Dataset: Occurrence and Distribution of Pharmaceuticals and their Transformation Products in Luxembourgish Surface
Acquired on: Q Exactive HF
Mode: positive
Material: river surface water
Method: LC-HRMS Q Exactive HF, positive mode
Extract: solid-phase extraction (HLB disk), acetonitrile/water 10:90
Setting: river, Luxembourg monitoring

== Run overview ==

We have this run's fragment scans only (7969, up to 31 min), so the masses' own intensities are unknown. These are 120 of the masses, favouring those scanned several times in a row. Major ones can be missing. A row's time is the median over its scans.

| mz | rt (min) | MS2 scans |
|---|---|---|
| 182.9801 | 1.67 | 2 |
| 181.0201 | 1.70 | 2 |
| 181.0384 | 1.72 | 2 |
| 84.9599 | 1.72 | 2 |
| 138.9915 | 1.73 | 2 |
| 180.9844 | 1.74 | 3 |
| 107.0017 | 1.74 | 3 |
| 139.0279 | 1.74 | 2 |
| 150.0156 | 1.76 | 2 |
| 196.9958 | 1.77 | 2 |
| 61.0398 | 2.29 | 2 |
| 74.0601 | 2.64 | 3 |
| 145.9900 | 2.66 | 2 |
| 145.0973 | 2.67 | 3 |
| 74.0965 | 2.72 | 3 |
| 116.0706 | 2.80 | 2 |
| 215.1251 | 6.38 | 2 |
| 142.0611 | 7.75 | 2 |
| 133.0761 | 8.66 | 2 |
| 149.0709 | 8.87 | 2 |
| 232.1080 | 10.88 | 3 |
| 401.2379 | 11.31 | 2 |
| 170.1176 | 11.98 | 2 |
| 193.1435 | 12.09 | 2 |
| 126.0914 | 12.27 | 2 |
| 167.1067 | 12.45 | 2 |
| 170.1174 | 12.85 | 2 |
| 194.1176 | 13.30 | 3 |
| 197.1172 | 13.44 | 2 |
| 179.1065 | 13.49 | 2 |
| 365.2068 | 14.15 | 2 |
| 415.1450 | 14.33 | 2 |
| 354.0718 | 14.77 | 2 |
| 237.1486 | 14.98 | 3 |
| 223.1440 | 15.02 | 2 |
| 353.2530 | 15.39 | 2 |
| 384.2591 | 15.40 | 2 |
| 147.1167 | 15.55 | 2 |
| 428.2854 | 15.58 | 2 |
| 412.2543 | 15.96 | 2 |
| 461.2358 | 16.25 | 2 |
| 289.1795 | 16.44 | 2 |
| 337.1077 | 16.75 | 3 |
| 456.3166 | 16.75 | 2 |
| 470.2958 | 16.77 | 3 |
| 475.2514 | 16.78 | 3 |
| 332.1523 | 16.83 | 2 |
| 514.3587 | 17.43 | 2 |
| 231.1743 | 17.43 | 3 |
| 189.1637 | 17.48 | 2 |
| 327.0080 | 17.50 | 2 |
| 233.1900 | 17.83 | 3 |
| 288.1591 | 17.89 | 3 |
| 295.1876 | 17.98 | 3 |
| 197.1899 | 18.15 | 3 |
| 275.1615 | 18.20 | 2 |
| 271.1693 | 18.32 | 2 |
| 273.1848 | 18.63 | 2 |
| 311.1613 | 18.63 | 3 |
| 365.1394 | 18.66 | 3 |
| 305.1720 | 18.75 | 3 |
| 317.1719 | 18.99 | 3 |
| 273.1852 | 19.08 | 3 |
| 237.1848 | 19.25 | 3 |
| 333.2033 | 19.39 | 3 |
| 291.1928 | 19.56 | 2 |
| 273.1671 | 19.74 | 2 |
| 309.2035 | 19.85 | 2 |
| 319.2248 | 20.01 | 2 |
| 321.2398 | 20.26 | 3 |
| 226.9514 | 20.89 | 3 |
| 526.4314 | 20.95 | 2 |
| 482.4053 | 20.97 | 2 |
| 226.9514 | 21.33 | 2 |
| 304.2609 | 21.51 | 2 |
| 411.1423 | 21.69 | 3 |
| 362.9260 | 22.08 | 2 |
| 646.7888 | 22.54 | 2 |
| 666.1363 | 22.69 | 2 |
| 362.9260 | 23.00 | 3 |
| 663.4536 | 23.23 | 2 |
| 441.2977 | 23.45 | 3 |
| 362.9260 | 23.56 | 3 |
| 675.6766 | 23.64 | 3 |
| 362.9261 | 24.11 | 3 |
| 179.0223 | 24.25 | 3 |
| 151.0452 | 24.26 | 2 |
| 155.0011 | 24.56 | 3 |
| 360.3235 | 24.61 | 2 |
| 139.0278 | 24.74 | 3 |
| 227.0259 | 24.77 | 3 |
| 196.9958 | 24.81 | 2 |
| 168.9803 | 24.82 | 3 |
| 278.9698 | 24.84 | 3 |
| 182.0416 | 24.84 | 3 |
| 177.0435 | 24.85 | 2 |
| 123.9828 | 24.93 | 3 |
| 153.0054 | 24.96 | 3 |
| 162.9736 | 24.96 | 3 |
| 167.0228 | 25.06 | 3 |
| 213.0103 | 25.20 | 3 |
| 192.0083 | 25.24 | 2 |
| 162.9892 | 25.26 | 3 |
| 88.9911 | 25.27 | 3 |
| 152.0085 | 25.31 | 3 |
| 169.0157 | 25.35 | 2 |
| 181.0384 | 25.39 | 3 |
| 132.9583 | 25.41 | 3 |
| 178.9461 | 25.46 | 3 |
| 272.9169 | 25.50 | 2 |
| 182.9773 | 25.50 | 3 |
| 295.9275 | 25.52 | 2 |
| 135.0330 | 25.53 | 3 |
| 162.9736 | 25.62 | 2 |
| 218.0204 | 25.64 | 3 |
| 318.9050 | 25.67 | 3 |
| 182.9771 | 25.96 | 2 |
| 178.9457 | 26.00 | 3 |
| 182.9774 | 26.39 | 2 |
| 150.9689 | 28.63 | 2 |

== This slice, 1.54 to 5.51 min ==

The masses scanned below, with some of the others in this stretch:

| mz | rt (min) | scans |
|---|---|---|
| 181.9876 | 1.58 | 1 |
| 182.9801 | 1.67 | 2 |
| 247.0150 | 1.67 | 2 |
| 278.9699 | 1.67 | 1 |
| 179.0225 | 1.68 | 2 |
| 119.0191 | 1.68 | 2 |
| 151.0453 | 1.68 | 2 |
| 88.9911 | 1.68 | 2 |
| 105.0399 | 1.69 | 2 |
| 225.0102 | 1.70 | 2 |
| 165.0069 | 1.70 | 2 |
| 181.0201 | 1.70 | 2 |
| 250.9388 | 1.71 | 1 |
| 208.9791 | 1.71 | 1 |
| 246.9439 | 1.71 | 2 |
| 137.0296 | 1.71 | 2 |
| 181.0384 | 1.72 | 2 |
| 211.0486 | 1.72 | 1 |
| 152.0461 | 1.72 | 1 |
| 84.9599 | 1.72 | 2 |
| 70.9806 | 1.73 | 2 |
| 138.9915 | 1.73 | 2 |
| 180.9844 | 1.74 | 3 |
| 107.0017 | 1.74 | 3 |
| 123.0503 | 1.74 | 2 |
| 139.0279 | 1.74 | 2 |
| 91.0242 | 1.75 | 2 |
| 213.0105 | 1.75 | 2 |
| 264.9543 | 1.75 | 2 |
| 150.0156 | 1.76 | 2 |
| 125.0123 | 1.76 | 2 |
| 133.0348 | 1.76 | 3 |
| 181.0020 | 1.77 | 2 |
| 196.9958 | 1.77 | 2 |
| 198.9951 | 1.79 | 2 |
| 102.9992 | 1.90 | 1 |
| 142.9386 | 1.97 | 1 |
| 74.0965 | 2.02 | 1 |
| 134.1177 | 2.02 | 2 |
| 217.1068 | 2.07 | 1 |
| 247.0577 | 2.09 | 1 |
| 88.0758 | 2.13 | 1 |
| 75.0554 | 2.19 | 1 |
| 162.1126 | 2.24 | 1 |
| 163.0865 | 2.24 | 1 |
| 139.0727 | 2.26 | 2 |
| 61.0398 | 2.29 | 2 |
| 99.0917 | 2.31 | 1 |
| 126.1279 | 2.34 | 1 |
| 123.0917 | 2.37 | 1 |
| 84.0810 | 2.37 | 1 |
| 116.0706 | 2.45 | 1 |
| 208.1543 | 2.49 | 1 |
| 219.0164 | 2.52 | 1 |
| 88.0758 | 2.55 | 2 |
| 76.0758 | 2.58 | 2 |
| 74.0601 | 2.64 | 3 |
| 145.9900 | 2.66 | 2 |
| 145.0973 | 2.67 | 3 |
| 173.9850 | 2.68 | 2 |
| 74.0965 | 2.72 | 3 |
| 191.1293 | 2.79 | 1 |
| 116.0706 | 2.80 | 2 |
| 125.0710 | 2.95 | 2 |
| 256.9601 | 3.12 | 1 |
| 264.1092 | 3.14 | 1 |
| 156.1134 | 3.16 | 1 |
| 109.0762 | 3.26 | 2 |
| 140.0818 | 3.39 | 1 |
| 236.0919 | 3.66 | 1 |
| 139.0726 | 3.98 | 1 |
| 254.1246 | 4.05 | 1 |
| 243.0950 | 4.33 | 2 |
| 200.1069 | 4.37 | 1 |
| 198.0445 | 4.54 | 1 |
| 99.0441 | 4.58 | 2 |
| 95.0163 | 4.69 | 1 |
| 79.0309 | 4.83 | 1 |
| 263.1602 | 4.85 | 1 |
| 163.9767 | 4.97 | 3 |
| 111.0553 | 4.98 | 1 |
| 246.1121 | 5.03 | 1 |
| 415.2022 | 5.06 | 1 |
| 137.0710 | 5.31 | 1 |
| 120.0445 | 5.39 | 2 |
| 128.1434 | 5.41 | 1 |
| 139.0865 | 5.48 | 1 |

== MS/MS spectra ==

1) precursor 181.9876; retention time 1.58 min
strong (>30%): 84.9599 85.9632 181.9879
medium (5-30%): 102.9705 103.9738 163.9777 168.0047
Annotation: Reads as inorganic or metal-containing ion.

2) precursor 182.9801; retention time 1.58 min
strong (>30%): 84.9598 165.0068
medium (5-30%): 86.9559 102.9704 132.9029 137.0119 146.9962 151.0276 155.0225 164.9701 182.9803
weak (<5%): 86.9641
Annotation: Probably not a sample metabolite as such: calcium adduct ion, CaCH4N4O3Na+.

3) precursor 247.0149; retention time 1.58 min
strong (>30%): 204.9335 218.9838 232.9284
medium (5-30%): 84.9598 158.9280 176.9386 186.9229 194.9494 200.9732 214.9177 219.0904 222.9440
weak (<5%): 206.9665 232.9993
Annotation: Reads as inorganic or metal-containing ion.

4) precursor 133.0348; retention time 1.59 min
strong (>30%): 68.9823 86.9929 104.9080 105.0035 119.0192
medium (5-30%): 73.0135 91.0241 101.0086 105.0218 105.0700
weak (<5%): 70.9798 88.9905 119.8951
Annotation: Probably not a sample metabolite as such: magnesium adduct ion, MgC3H9O4+.

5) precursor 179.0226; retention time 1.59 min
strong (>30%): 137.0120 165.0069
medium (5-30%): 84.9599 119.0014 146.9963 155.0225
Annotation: Probably not a sample metabolite as such: calcium adduct ion, CaC4H11O5+.

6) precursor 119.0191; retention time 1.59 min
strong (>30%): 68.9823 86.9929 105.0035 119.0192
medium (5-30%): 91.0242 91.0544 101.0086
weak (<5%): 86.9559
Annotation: Probably not a sample metabolite as such: magnesium adduct ion, MgC2H7O4+.

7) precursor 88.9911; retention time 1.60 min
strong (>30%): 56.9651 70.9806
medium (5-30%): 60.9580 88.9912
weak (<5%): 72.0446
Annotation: Reads as inorganic or metal-containing ion.

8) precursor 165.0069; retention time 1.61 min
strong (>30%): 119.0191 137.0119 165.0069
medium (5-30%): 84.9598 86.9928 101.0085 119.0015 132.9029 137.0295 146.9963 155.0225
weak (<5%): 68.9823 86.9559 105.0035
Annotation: Probably not a sample metabolite as such: magnesium adduct ion, MgC3H9O4S+.

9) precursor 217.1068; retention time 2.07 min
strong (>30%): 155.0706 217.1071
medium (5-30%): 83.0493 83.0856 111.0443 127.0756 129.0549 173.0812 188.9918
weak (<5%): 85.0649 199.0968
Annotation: Fragment formulas: 173.0812 C8H13O4+, 155.0706 C8H11O3+, 129.0549 C6H9O3+, 111.0443 C6H7O2+. Composition C10H17O5+; not identified further.

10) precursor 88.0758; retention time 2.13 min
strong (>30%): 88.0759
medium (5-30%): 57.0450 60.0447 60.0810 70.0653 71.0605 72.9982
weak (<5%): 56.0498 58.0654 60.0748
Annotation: Assigned ions: 70.0653 C4H8N+, 60.0810 C3H10N+, 60.0447 C2H6NO+. Ion C4H10NO+, likely [M+H]+ of C4H9NO; structure open.

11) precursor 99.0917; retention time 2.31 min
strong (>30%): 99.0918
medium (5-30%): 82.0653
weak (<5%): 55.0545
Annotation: Fragments: 82.0653 C5H8N+, 55.0545 C4H7+. Composition C5H11N2+; not identified further.
Candidates for C5H10N2 [M+H]+, with the chance of each: 44% 5-aminopentanenitrile, N#CCCCCN; 56% not listed

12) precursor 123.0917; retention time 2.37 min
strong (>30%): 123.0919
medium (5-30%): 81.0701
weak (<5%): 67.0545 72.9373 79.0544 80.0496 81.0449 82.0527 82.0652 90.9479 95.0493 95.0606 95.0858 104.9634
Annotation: Fragments: 95.0606 C5H7N2+, 81.0701 C6H9+, 80.0496 C5H6N+, 67.0545 C5H7+. Composition C7H11N2+; not identified further.

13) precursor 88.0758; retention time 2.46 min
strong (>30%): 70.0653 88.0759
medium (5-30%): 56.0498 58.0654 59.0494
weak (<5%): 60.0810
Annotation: Peaks explained: 70.0653 C4H8N+, 58.0654 C3H8N+, 56.0498 C3H6N+. Composition C4H10NO+; not identified further.

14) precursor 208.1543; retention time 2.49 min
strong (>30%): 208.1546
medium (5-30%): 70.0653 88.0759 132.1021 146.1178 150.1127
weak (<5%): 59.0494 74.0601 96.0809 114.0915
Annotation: Assigned ions: 146.1178 C7H16NO2+, 70.0653 C4H8N+. Composition C9H22NO4+; not identified further.

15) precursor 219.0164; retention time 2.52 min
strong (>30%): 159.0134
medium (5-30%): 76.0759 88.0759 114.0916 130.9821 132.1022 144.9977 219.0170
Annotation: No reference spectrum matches. No formula scored well.

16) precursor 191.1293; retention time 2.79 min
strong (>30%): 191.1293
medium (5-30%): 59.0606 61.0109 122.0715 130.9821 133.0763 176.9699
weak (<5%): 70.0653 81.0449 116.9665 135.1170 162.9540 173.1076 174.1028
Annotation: Fragments: 174.1028 C10H12N3+, 133.0763 C8H9N2+, 122.0715 C6H8N3+, 81.0449 C4H5N2+, 70.0653 C4H8N+, 59.0606 C2H7N2+. Composition C10H15N4+; not identified further.

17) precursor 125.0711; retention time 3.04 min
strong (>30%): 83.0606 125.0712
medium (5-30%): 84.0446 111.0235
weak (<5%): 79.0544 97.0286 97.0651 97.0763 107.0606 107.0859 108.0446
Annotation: Assigned ions: 107.0606 C6H7N2+, 84.0446 C4H6NO+, 83.0606 C4H7N2+. Ion C6H9N2O+, likely [M+H]+ of C6H8N2O; structure open.
Candidates for C6H8N2O [M+H]+, with the chance of each: 6% 1-(1-methylimidazol-2-yl)ethanone, CC(=O)c1nccn1C; 3% 1-(1,4-dihydropyrazin-2-yl)ethanone, CC(=O)C1=CNC=CN1; 3% 1-(4-methyl-4H-pyrazol-3-yl)ethanone, CC(=O)C1=NN=CC1C; 88% not listed

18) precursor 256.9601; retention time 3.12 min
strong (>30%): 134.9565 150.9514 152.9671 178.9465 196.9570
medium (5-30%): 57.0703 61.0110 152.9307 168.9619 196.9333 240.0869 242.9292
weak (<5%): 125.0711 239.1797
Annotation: Reads as inorganic or metal-containing ion.

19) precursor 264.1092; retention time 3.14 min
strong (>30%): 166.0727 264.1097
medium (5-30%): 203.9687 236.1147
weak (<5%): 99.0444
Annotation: Fragments: 236.1147 C10H14N5O2+, 166.0727 C6H8N5O+, 99.0444 C5H7O2+. Ion C11H14N5O3+, likely [M+H]+ of C11H13N5O3; structure open.

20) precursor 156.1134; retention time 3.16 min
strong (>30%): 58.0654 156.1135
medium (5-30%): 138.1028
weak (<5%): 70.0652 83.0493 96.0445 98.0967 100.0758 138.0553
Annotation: Assigned product ions: 138.1028 C7H12N3+, 58.0654 C3H8N+. Composition C7H14N3O+; not identified further.

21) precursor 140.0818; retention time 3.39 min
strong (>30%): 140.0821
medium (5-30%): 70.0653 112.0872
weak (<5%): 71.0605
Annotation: Composition C6H10N3O+; not identified further.

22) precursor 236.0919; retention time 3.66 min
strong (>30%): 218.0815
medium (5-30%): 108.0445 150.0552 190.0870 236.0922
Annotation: Fragments: 218.0815 C12H12NO3+, 150.0552 C8H8NO2+. Ion C12H14NO4+, likely [M+H]+ of C12H13NO4; structure open.

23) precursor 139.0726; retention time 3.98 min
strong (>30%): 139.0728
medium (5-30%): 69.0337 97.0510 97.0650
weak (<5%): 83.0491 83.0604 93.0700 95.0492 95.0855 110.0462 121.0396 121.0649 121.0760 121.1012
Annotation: Tentative composition C4H7N6+. The call may need more than this one scan.

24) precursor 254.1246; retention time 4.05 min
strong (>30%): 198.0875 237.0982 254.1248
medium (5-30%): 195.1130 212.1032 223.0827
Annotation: Fragment formulas: 237.0982 C10H13N4O3+, 198.0875 C8H12N3O3+. Ion C10H16N5O3+, likely [M+H]+ of C10H15N5O3; structure open.

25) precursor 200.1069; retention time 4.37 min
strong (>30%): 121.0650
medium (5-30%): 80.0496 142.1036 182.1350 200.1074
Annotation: Fragment formulas: 121.0650 C8H9O+, 80.0496 C5H6N+. Ion C13H14NO+, likely [M]+ of C13H14NO; structure open.
Candidates for C13H13NO [M]+, with the chance of each: 16% 4-(2-pyridin-1-ium-1-ylethyl)phenolate, [O-]c1ccc(CC[n+]2ccccc2)cc1; 84% not listed

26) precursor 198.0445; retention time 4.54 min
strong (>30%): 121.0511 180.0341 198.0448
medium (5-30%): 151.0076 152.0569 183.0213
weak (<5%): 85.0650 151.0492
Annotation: Peaks explained: 180.0341 C6H6N5S+, 121.0511 C5H5N4+. Ion C6H8N5OS+, likely [M+H]+ of C6H7N5OS; structure open.
Candidates for C6H7N5OS [M+H]+, with the chance of each: 9% 2-methylsulfinyl-7H-purin-6-amine, CS(=O)c1nc(N)c2[nH]cnc2n1; 3% C[S+]([O-])c1nc(N)nc2[nH]cnc12 (in silico); 88% not listed

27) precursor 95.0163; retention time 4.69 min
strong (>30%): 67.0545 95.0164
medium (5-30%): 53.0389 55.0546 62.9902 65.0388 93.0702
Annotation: Ion C2H7O2S+, likely [M+H]+ of C2H6O2S; structure open.

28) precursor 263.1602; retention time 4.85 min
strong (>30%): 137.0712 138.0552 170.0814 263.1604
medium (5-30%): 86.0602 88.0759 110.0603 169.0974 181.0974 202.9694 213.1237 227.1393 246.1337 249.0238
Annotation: Assigned ions: 170.0814 C8H12NO3+, 138.0552 C7H8NO2+, 137.0712 C7H9N2O+. Tentative composition C11H23N2O5+.

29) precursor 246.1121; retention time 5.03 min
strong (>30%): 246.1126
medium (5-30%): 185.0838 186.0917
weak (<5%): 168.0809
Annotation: Peaks explained: 186.0917 C12H12NO+, 168.0809 C12H10N+. Composition C14H16NO3+; not identified further.

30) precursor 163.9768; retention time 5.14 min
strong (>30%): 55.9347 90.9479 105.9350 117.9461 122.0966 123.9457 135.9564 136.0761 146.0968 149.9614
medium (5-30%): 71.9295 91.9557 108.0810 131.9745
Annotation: Reads as inorganic or metal-containing ion.

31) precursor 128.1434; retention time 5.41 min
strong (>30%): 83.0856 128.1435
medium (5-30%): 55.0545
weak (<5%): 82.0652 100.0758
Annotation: Assigned product ions: 83.0856 C6H11+, 55.0545 C4H7+. Composition C8H18N+; not identified further.

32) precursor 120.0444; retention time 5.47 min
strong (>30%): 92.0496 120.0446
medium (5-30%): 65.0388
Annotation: Fragment formulas: 92.0496 C6H6N+, 65.0388 C5H5+. C7H7NO2, seen as [M+H-H2O]+; assigned to 2-Aminobenzoic acid, Nc1ccccc1C(=O)O.
Candidates for C7H7NO2 [M+H-H2O]+, with the chance of each: 94% 2-Aminobenzoic acid, Nc1ccccc1C(=O)O; 6% not listed

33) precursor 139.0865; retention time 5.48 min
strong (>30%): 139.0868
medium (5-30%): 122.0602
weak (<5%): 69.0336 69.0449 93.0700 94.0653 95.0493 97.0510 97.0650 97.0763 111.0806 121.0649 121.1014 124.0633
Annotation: Composition C7H11N2O+; not identified further.

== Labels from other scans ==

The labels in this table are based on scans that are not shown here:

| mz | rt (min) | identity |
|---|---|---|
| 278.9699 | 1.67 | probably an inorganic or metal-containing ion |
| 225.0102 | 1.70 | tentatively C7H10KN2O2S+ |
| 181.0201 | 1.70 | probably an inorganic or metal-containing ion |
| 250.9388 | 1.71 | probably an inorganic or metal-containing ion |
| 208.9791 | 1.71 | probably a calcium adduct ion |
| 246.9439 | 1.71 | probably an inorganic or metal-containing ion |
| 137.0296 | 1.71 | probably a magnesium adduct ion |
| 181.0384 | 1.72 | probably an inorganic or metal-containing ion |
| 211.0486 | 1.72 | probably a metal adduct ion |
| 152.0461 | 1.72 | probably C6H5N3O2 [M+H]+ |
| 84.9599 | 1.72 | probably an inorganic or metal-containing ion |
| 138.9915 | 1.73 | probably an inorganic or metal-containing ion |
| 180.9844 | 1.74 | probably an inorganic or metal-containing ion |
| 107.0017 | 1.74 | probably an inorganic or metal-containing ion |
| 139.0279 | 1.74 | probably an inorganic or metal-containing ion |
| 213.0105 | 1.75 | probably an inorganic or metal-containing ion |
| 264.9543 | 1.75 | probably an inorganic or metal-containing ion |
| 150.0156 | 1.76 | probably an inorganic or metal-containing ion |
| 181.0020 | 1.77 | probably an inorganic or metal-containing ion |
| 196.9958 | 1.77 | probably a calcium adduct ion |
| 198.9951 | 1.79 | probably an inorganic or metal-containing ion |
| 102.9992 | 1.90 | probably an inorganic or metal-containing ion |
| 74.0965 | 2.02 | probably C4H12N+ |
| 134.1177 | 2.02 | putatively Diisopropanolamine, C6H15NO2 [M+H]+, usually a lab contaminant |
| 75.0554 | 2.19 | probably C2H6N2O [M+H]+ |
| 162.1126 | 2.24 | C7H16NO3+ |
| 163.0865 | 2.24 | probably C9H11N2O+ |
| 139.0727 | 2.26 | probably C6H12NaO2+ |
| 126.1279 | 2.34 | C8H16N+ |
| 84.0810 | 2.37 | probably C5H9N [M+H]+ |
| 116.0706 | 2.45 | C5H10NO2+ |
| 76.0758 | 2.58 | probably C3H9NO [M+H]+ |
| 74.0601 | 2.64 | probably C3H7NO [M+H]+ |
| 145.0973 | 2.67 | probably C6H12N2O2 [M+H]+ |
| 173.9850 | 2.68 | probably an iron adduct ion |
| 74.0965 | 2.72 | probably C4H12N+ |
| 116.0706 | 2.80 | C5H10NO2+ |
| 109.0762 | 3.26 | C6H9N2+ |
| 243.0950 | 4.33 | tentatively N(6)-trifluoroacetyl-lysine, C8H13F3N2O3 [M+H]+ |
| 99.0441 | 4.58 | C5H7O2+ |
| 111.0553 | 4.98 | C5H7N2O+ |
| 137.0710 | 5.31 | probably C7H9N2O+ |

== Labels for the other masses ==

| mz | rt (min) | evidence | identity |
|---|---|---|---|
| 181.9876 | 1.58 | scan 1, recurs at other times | probably an inorganic or metal-containing ion (perhaps background, or a peak's tail) |
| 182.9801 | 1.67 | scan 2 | probably a calcium adduct ion |
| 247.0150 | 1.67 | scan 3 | probably an inorganic or metal-containing ion |
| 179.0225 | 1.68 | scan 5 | probably a calcium adduct ion |
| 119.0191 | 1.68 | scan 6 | probably a magnesium adduct ion |
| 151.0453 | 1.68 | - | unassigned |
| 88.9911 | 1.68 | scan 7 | probably an inorganic or metal-containing ion |
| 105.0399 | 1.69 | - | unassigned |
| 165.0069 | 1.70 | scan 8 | probably a magnesium adduct ion |
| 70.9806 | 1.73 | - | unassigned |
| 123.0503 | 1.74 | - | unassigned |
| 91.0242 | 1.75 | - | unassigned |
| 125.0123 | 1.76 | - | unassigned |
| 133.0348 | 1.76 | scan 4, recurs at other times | probably a magnesium adduct ion (perhaps background, or a peak's tail) |
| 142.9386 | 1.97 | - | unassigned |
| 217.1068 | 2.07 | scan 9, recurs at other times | C10H17O5+ (perhaps background, or a peak's tail) |
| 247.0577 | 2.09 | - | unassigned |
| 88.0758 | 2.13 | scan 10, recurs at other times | probably C4H9NO [M+H]+ (perhaps background, or a peak's tail) |
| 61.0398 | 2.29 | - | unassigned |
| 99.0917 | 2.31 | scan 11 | C5H11N2+ |
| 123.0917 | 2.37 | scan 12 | C7H11N2+ |
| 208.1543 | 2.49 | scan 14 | C9H22NO4+ |
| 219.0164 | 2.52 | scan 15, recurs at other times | unassigned (perhaps background, or a peak's tail) |
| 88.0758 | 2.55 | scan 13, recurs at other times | C4H10NO+ (perhaps background, or a peak's tail) |
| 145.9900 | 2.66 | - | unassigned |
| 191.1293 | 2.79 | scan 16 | C10H15N4+ |
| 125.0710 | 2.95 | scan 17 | probably C6H8N2O [M+H]+ |
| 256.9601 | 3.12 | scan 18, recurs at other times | probably an inorganic or metal-containing ion (perhaps background, or a peak's tail) |
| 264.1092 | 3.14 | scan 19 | probably C11H13N5O3 [M+H]+ |
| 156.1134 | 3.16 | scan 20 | C7H14N3O+ |
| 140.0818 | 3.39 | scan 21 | C6H10N3O+ |
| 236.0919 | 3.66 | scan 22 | probably C12H13NO4 [M+H]+ |
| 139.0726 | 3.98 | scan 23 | tentatively C4H7N6+ |
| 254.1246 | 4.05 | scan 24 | probably C10H15N5O3 [M+H]+ |
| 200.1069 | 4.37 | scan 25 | probably C13H14NO [M]+ |
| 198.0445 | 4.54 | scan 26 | probably C6H7N5OS [M+H]+ |
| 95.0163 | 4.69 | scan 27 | probably C2H6O2S [M+H]+ |
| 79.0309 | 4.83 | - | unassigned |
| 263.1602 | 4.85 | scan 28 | tentatively C11H23N2O5+ |
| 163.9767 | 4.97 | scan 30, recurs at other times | probably an inorganic or metal-containing ion (perhaps background, or a peak's tail) |
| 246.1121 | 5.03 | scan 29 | C14H16NO3+ |
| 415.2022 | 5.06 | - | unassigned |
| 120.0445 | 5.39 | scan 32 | 2-Aminobenzoic acid, C7H7NO2 [M+H-H2O]+ |
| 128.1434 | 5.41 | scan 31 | C8H18N+ |
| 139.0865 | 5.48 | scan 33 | C7H11N2O+ |